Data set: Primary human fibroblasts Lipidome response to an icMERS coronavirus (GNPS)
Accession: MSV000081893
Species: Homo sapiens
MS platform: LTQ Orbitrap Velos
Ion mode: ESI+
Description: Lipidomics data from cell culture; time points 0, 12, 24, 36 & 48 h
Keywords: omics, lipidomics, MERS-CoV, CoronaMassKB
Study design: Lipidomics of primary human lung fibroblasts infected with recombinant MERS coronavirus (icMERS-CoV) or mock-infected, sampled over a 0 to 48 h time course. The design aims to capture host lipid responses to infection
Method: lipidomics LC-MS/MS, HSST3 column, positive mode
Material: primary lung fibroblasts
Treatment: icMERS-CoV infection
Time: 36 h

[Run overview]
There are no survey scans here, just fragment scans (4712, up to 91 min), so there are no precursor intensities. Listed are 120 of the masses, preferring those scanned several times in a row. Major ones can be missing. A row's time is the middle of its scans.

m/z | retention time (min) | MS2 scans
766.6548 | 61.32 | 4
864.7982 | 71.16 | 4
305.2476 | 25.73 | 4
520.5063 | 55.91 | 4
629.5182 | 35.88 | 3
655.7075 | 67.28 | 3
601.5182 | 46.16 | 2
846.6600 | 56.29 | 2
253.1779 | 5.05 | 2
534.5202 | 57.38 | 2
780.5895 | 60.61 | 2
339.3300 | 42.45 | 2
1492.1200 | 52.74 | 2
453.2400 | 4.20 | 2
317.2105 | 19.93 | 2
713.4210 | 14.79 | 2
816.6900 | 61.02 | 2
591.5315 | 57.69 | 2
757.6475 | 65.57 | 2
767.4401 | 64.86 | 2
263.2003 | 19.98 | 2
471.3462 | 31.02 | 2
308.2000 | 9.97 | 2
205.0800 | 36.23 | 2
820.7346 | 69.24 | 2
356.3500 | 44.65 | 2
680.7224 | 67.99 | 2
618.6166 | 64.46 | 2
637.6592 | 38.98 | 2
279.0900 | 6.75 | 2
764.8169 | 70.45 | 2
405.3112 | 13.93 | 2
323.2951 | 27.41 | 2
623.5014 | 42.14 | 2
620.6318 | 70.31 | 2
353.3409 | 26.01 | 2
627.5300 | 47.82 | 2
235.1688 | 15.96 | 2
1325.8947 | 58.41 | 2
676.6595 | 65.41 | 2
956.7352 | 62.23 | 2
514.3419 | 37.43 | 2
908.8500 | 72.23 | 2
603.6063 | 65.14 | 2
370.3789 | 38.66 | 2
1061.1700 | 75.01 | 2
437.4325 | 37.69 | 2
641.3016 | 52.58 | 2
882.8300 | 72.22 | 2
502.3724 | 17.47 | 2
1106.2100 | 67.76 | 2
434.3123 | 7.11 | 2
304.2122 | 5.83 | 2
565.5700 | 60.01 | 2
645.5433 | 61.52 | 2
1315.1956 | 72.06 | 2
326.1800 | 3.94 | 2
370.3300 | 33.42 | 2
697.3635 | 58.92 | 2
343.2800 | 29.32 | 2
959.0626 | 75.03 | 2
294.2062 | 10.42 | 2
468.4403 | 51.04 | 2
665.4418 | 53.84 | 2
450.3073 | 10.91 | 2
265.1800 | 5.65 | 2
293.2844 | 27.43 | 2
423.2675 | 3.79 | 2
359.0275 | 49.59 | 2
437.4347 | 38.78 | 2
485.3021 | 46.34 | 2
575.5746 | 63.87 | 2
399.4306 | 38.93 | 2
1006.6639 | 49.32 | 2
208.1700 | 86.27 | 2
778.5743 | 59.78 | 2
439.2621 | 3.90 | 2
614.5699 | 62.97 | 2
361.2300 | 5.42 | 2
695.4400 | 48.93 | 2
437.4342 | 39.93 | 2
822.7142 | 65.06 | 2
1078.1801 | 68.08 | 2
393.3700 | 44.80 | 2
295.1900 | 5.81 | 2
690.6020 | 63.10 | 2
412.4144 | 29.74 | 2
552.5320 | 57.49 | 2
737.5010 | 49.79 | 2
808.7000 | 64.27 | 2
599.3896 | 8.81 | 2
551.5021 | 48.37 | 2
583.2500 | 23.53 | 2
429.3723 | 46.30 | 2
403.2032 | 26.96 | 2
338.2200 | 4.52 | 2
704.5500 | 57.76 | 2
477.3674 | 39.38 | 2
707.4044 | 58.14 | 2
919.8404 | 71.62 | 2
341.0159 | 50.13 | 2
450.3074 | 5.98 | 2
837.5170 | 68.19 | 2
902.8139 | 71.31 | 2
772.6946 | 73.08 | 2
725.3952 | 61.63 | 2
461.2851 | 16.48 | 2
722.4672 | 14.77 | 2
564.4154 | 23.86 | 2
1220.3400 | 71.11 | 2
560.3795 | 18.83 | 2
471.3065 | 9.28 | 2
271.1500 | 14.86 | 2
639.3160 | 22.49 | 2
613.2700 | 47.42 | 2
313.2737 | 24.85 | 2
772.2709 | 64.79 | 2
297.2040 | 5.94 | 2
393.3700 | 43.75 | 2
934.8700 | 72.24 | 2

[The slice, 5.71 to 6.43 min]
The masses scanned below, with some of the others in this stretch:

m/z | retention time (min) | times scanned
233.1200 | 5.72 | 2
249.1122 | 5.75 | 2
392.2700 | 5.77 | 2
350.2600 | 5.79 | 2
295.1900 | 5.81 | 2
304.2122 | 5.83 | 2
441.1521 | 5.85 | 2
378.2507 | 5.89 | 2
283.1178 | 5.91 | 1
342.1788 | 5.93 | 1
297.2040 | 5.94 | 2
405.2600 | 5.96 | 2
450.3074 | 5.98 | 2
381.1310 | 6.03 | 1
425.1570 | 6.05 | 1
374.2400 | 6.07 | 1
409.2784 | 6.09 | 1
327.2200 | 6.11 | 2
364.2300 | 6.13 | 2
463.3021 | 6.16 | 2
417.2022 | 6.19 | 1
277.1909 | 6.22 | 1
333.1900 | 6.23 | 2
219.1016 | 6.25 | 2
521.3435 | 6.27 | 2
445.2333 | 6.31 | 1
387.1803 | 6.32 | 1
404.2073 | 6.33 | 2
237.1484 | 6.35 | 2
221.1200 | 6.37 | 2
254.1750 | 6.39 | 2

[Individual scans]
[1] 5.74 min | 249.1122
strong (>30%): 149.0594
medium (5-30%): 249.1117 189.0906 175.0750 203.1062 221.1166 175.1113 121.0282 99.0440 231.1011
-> The ion is C14H17O4+.
Fragment ions:
- 249.1117 C14H17O4+ precursor
- 231.1011 C14H15O3+ (loss of H2O)
- 221.1166 C13H17O3+ (loss of CO)
- 203.1062 C13H15O2+ (loss of CH2O2)
- 189.0906 C12H13O2+ (loss of C2H4O2)
- 175.1113 C12H15O+ (loss of C2H2O3)
- 175.0750 C11H11O2+ (loss of C3H6O2)
- 149.0594 C9H9O2+ (loss of C5H8O2)
- 121.0282 C7H5O2+ (loss of C7H12O2)
- 99.0440 C5H7O2+ (loss of C9H10O2)

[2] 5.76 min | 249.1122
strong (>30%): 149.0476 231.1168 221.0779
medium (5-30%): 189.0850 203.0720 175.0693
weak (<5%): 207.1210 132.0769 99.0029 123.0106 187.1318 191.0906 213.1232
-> The ion is C14H17O4+. A better scan would help confirm this. Much of the strong signal is not assigned to this ion.

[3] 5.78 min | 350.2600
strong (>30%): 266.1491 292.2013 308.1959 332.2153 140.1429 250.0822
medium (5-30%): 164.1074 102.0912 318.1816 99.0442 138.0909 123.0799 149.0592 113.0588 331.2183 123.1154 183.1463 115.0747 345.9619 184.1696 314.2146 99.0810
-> By mass alone: 140.1429 C9H18N+.

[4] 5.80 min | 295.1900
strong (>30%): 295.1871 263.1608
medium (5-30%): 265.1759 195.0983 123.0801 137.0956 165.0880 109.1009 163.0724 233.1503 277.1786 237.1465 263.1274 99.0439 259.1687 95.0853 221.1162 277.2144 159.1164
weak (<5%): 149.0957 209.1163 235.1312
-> Likely formula C17H26O4 ([M+H]+, ion C17H27O4+).
Fragment ions:
- 295.1871 C17H27O4+ precursor
- 277.1786 C17H25O3+ (loss of H2O)
- 259.1687 C17H23O2+ (loss of 2 H2O)
- 237.1465 C14H21O3+ (loss of C3H6O)
- 235.1312 C14H19O3+ (loss of C3H8O)
- 221.1162 C13H17O3+ (loss of C4H10O)
- 209.1163 C12H17O3+ (loss of C5H10O)
- 159.1164 C12H15+ (loss of C5H12O4)
- 149.0957 C10H13O+ (loss of C7H14O3)
- 137.0956 C9H13O+ (loss of C8H14O3)
- 123.0801 C8H11O+ (loss of C9H16O3)
- 109.1009 C8H13+ (loss of C9H14O4)
- 99.0439 C5H7O2+ (loss of C12H20O2)
- 95.0853 C7H11+

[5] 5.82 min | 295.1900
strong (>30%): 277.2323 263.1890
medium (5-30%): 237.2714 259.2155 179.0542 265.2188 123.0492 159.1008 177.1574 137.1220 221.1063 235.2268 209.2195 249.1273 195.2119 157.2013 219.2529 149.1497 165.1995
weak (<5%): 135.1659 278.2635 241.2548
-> The ion is C17H27O4+. A better scan would help confirm this. Much of the strong signal is not assigned to this ion.

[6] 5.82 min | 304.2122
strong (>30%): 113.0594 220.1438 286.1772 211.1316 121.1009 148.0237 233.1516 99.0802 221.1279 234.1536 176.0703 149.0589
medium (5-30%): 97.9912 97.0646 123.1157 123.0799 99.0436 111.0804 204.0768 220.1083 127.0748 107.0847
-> Tentative formulas, best first: C15H30NO5+, score 0.19.

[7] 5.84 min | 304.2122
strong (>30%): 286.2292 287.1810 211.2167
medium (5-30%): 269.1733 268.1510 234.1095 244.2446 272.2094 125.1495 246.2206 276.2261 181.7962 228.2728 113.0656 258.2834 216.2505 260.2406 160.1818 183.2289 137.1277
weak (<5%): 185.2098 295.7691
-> Mass differences fit H2O + NH3 to 269.1733. By mass alone: 160.1818 C8H22N3+.

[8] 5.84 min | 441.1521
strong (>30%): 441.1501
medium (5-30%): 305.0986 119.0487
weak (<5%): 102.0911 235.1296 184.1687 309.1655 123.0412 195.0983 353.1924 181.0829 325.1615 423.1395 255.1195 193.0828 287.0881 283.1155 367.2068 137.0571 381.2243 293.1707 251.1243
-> Likely formula C22H26O8 ([M+Na]+, ion C22H26NaO8+).
Fragment ions:
- 441.1501 C22H26NaO8+ precursor
- 423.1395 C22H24NaO7+ (loss of H2O)
- 255.1195 C11H20NaO5+ (loss of C11H6O3)
- 251.1243 C12H20NaO4+ (loss of C10H6O4)
- 235.1296 C12H20NaO3+
- 195.0983 C9H16NaO3+
- 193.0828 C9H14NaO3+
- 181.0829 C8H14NaO3+
- 137.0571 C6H10NaO2+
- 123.0412 C5H8NaO2+
- 119.0487 C8H7O+
Chance of each structure for C22H26O8 [M+Na]+:
- 13% Cc1ccc(C(=O)OCC(O)C(O)C(O)C(O)COC(=O)c2ccc(C)cc2)cc1 (in silico)
- 3% O=C(Cc1ccccc1)OCC(O)C(O)C(O)C(O)COC(=O)Cc1ccccc1
- 84% something else

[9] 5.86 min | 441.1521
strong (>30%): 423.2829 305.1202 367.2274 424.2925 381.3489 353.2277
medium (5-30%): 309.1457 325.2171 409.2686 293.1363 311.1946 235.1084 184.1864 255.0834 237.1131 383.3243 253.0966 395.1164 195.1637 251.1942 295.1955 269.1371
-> The ion is C22H26NaO8+. A better scan would help confirm this.

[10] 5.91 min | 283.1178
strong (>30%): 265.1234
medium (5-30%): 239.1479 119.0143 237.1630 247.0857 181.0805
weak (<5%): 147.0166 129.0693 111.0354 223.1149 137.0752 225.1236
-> Tentative composition C14H19O6+. A better scan would help confirm this. Much of the strong signal is not assigned to this ion.

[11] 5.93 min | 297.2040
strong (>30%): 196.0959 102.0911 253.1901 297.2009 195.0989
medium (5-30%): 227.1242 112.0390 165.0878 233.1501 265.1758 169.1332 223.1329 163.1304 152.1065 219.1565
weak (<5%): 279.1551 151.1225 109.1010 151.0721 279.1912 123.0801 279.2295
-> No annotation.

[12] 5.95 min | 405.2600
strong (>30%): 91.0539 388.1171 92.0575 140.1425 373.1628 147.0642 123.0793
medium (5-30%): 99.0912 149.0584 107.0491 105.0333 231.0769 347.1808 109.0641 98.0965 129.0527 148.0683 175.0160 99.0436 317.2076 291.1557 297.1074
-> By mass alone: 140.1425 C9H18N+, 99.0912 C5H11N2+, 98.0965 C6H12N+, 91.0539 C7H7+. Commonly read as 91.0539 (benzyl or tropylium), though other structures fit.

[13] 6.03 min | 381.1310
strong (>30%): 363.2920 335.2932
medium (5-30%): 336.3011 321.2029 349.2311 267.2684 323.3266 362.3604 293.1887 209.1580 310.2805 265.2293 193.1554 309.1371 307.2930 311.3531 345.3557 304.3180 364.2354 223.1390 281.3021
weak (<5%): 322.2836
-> Tentative composition C20H22NaO6+. A better scan would help confirm this.

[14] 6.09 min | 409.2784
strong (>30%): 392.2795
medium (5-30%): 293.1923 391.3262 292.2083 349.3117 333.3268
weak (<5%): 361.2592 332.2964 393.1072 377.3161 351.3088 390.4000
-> Tentative composition C21H37N4O4+. This ion alone may not settle the call.

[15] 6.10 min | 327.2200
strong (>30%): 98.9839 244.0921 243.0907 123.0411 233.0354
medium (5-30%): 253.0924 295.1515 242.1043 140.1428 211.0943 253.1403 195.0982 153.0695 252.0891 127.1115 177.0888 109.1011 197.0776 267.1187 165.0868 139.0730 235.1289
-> By mass alone: 140.1428 C9H18N+, 109.1011 C8H13+.

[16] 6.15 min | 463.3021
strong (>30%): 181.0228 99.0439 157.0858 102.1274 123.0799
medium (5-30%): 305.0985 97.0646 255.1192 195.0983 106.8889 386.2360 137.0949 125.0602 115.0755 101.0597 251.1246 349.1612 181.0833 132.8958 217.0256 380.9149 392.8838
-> By mass alone: 125.0602 C7H9O2+, 102.1274 C6H16N+.

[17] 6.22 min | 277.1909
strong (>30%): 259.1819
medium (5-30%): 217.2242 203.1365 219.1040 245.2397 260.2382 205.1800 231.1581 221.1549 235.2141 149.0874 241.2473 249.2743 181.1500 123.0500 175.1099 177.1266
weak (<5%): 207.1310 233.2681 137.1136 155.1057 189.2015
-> Tentative composition C16H25N2O2+.
Fragment ions:
- 259.1819 C16H23N2O+ (loss of H2O)
- 221.1549 C14H21O2+ (loss of C2H4N2)
- 177.1266 C12H17O+ (loss of C4H8N2O)
- 175.1099 C12H15O+ (loss of C4H10N2O)

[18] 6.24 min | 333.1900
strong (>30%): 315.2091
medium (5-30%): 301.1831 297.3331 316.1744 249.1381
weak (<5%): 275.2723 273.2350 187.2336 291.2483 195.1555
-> The ion is C17H25N4O3+. A better scan would help confirm this. Much of the strong signal is not assigned to this ion.

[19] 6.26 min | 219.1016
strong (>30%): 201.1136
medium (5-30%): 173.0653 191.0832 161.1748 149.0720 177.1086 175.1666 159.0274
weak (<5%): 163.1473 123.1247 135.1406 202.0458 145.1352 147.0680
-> The ion is C13H15O3+. A better scan would help confirm this. Much of the strong signal is not assigned to this ion.

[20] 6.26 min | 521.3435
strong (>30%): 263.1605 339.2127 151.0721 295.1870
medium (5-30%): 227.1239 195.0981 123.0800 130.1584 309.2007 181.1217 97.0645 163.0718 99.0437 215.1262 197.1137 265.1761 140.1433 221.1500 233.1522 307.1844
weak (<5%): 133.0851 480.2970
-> By mass alone: 140.1433 C9H18N+, 130.1584 C8H20N+.

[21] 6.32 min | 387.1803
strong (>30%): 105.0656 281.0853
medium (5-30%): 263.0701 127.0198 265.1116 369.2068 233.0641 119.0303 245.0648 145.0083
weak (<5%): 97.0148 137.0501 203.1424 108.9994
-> Likely formula C22H26O6 ([M+H]+, ion C22H27O6+). Much of the strong signal is not assigned to this ion.

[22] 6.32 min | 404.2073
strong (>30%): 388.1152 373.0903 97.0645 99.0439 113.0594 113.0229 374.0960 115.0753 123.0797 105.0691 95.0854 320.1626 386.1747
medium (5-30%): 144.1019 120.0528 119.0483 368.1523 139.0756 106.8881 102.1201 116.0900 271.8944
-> Elutes with scan 21, and together they fit one molecule, C22H26O6, as [M+H]+ there and [M+NH4]+ here. That would make the ion C22H30NO6+.
Fragment ions:
- 320.1626 C21H22NO2+
- 139.0756 C8H11O2+
- 123.0797 C8H11O+
- 119.0483 C8H7O+
- 115.0753 C6H11O2+
- 113.0594 C6H9O2+
- 113.0229 C5H5O3+
- 105.0691 C8H9+
- 99.0439 C5H7O2+
- 97.0645 C6H9O+
- 95.0854 C7H11+

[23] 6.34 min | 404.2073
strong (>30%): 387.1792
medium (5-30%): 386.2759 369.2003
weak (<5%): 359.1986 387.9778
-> Comes out with scan 21, and together they fit one molecule, C22H26O6, as [M+H]+ there and [M+NH4]+ here. The ion is then C22H30NO6+.
Fragment ions:
- 387.1792 C22H27O6+ (loss of NH3)

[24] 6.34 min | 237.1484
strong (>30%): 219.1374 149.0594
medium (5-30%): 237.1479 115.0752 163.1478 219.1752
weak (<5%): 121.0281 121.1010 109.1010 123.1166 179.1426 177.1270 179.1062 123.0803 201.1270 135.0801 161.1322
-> The ion is C14H21O3+.
Fragment ions:
- 237.1479 C14H21O3+ precursor
- 219.1374 C14H19O2+ (loss of H2O)
- 163.1478 C12H19+ (loss of C2H2O3)
- 149.0594 C9H9O2+ (loss of C5H12O)
- 115.0752 C6H11O2+ (loss of C8H10O)

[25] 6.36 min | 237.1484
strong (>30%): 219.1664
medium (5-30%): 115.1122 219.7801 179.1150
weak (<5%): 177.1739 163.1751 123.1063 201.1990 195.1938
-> The ion is C14H21O3+. A better scan would help confirm this. Much of the strong signal is not assigned to this ion.

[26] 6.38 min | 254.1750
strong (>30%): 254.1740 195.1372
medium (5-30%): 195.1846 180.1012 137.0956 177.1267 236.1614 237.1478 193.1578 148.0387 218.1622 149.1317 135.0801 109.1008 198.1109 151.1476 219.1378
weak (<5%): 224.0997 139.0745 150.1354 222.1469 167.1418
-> The ion is C14H24NO3+.
Fragment ions:
- 254.1740 C14H24NO3+ precursor
- 237.1478 C14H21O3+ (loss of NH3)
- 222.1469 C13H20NO2+ (loss of CH4O)
- 219.1378 C14H19O2+ (loss of H2O + NH3)
- 198.1109 C10H16NO3+ (loss of C4H8)
- 195.1372 C12H19O2+ (loss of C2H5NO)
- 193.1578 C13H21O+ (loss of CH3NO2)
- 180.1012 C10H14NO2+ (loss of C4H10O)
- 177.1267 C12H17O+ (loss of C2H7NO2)
- 167.1418 C11H19O+ (loss of C3H5NO2)
- 151.1476 C11H19+ (loss of C3H5NO3)
- 149.1317 C11H17+ (loss of C3H7NO3)
- 139.0745 C8H11O2+ (loss of C6H13NO)
- 137.0956 C9H13O+ (loss of C5H11NO2)
- 135.0801 C9H11O+ (loss of C5H13NO2)
- 109.1008 C8H13+ (loss of C6H11NO3)
Chance of each structure for C14H23NO3 [M+H]+:
- 6% 2-(2,4-ditert-butyl-5-oxofuran-2-yl)acetamide, CC(C)(C)C1=CC(CC(N)=O)(C(C)(C)C)OC1=O
- 4% CC(C)C1C(=O)NC(=O)CC12CCOC(C)(C)C2
- 3% CCCC1C(=O)NC(=O)CC12CCOC(C)(C)C2
- 87% something else

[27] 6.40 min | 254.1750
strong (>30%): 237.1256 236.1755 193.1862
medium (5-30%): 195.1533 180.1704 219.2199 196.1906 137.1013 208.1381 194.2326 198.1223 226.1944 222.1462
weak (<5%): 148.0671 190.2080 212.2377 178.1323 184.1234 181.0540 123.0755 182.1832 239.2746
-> The ion is C14H24NO3+. A better scan would help confirm this. Much of the strong signal is not assigned to this ion.

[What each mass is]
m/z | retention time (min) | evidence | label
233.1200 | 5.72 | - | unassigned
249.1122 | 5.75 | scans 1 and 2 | C14H17O4+
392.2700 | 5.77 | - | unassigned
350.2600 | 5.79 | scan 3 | unassigned
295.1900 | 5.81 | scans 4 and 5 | probably C17H26O4 [M+H]+
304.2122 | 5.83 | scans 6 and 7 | unassigned
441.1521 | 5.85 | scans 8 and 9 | probably C22H26O8 [M+Na]+
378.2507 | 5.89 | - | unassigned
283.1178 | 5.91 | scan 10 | tentatively C14H19O6+ (the spectrum may be mixed)
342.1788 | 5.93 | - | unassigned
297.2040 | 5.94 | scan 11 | unassigned
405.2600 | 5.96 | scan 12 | unassigned
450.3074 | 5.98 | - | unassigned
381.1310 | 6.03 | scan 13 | tentatively C20H22NaO6+
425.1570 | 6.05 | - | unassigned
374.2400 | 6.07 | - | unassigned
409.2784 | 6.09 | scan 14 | tentatively C21H37N4O4+
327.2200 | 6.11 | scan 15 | unassigned
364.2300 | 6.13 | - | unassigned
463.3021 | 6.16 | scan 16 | unassigned
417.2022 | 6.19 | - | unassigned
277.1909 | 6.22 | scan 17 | tentatively C16H25N2O2+
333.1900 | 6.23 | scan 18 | probably C17H25N4O3+ (the spectrum may be mixed)
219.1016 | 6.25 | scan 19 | probably C13H15O3+ (the spectrum may be mixed)
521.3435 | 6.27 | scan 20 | unassigned
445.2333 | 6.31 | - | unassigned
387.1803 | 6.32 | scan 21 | probably C22H26O6 [M+H]+ (the spectrum may be mixed)
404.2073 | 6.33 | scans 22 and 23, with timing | probably [M+NH4]+ of the molecule that gives 387.1803 (C22H26O6)
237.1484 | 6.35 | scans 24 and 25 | C14H21O3+
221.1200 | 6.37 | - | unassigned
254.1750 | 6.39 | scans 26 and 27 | C14H24NO3+

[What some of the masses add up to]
- At 6.32 min, 2 masses probably come from one molecule, C22H26O6: 387.1803 [M+H]+ and 404.2073 [M+NH4]+.